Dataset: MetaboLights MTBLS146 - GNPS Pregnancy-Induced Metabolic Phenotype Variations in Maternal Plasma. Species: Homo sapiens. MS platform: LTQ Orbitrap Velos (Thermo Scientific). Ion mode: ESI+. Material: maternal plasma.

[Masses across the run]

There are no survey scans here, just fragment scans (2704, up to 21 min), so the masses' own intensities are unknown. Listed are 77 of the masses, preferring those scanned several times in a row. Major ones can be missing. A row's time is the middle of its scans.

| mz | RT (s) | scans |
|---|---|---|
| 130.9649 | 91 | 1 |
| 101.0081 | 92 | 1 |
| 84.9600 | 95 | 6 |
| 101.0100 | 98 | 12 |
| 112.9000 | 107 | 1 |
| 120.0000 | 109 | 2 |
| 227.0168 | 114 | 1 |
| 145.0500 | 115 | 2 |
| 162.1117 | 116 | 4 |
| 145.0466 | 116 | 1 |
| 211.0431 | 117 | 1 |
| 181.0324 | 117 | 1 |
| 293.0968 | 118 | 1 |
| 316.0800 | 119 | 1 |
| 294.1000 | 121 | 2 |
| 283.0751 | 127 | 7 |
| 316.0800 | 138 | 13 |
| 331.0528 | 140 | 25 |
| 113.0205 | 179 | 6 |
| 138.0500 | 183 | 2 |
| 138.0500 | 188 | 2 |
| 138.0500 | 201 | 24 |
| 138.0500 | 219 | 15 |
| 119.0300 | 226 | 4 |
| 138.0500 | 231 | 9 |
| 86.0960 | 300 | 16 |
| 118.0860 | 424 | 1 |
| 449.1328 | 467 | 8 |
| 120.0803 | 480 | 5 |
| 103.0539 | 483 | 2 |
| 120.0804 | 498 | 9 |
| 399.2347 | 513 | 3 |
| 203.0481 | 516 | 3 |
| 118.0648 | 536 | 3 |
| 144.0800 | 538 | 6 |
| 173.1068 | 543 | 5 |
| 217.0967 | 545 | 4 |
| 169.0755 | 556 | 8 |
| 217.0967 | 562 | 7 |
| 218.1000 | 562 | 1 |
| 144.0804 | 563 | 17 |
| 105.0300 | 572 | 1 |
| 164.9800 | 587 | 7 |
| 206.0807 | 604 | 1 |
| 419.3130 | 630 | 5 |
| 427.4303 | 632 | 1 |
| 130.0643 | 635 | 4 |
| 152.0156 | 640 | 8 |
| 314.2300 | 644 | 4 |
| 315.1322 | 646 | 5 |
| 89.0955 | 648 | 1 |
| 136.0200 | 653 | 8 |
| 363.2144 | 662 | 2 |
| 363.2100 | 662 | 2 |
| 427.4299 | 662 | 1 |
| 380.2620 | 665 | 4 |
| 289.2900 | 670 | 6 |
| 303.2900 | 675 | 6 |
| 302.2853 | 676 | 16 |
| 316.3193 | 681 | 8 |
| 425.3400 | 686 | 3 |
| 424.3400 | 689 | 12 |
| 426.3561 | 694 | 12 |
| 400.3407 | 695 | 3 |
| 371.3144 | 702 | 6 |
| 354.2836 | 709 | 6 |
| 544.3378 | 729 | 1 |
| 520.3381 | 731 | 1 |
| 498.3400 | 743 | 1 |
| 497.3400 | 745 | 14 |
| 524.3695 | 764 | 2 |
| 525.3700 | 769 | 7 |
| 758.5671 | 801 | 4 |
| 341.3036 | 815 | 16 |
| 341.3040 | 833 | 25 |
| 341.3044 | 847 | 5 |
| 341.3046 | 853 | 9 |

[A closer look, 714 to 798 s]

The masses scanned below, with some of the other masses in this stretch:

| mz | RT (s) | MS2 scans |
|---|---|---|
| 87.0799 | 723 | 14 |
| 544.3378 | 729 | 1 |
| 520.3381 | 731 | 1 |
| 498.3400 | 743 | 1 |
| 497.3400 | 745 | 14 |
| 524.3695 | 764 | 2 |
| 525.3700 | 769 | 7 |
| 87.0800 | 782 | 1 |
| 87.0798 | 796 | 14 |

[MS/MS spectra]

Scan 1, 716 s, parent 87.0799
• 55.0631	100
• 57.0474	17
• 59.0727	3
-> Best ion formula, uncertain: C5H11O+. This scan alone may not settle the call. Much of the strong signal is not assigned to this ion.

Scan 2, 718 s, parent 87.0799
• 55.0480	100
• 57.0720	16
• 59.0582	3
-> Best ion formula, uncertain: C5H11O+. This scan alone may not settle the call. Much of the strong signal is not assigned to this ion.

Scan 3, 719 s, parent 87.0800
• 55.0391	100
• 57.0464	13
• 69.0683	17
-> Ion formula C5H11O+; adduct and structure open. This scan alone may not settle the call. Much of the strong signal is not assigned to this ion.

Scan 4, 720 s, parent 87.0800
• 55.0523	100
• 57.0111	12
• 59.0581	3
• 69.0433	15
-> Ion formula C5H11O+; adduct and structure open. This scan alone may not settle the call. Much of the strong signal is not assigned to this ion.

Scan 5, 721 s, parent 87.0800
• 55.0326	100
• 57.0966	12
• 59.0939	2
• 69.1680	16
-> Ion formula C5H11O+; adduct and structure open. This scan alone may not settle the call. Much of the strong signal is not assigned to this ion.

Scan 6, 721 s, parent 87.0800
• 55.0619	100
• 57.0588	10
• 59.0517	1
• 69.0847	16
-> Ion formula C5H11O+; adduct and structure open. This scan alone may not settle the call. Much of the strong signal is not assigned to this ion.

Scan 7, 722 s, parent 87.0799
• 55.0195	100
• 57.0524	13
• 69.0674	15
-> Best ion formula, uncertain: C5H11O+. This scan alone may not settle the call. Much of the strong signal is not assigned to this ion.

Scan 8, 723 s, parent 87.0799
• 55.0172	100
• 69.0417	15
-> Best ion formula, uncertain: C5H11O+. This scan alone may not settle the call. Much of the strong signal is not assigned to this ion.

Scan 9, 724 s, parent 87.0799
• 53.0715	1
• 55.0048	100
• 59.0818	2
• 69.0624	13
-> Ion formula C5H11O+; adduct and structure open. This scan alone may not settle the call. Much of the strong signal is not assigned to this ion.

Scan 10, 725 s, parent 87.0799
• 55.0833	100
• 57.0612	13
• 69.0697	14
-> Best ion formula, uncertain: C5H11O+. This scan alone may not settle the call. Much of the strong signal is not assigned to this ion.

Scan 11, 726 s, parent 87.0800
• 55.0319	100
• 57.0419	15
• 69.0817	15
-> Best ion formula, uncertain: C5H11O+. This scan alone may not settle the call. Much of the strong signal is not assigned to this ion.

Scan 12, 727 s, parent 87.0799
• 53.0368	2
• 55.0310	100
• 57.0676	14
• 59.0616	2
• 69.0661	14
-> Ion formula C5H11O+; adduct and structure open. This scan alone may not settle the call. Much of the strong signal is not assigned to this ion.

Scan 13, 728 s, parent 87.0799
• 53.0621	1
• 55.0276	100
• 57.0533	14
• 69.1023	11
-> Best ion formula, uncertain: C5H11O+. This scan alone may not settle the call. Much of the strong signal is not assigned to this ion.

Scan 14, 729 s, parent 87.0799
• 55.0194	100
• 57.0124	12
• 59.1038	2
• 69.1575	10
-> Best ion formula, uncertain: C5H11O+. This scan alone may not settle the call. Much of the strong signal is not assigned to this ion.

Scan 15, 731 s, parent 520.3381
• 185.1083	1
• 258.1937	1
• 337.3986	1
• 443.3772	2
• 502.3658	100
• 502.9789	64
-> Best ion formula, uncertain: C26H51NO7P+. This scan alone may not settle the call. Much of the strong signal is not assigned to this ion.

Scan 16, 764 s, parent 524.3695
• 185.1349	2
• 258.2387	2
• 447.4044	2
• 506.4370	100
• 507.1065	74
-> Best ion formula, uncertain: C26H55NO7P+. This scan alone may not settle the call. Much of the strong signal is not assigned to this ion.

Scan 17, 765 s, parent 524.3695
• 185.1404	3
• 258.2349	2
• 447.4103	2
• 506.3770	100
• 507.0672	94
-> Best ion formula, uncertain: C26H55NO7P+. This scan alone may not settle the call. Much of the strong signal is not assigned to this ion.

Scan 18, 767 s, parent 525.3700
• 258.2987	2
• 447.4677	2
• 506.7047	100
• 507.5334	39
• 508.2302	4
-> Best ion formula, uncertain: C26H55NO7P+. The selected precursor is its M+1 isotope peak.

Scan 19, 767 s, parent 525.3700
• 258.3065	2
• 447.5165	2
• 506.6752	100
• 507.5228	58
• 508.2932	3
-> Best ion formula, uncertain: C26H55NO7P+. The selected precursor is its M+1 isotope peak.

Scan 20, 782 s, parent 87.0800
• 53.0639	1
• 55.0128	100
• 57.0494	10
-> Best ion formula, uncertain: C5H11O+. This scan alone may not settle the call. Much of the strong signal is not assigned to this ion.

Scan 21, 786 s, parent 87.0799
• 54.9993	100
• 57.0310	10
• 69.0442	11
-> Best ion formula, uncertain: C5H11O+. This scan alone may not settle the call. Much of the strong signal is not assigned to this ion.

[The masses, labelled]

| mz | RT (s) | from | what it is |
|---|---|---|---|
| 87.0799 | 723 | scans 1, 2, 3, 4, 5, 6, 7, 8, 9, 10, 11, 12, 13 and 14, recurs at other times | tentatively C5H11O+ (the spectrum may be mixed) (perhaps background, or a peak's tail) |
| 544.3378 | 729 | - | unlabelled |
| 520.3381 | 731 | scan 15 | tentatively C26H51NO7P+ (the spectrum may be mixed) |
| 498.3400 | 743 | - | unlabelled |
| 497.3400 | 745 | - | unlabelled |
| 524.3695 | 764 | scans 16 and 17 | tentatively C26H55NO7P+ (the spectrum may be mixed) |
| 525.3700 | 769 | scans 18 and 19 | perhaps an isotope peak of C26H55NO7P+ |
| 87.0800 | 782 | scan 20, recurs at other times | tentatively C5H11O+ (the spectrum may be mixed) (perhaps background, or a peak's tail) |
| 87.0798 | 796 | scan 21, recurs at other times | tentatively C5H11O+ (the spectrum may be mixed) (perhaps background, or a peak's tail) |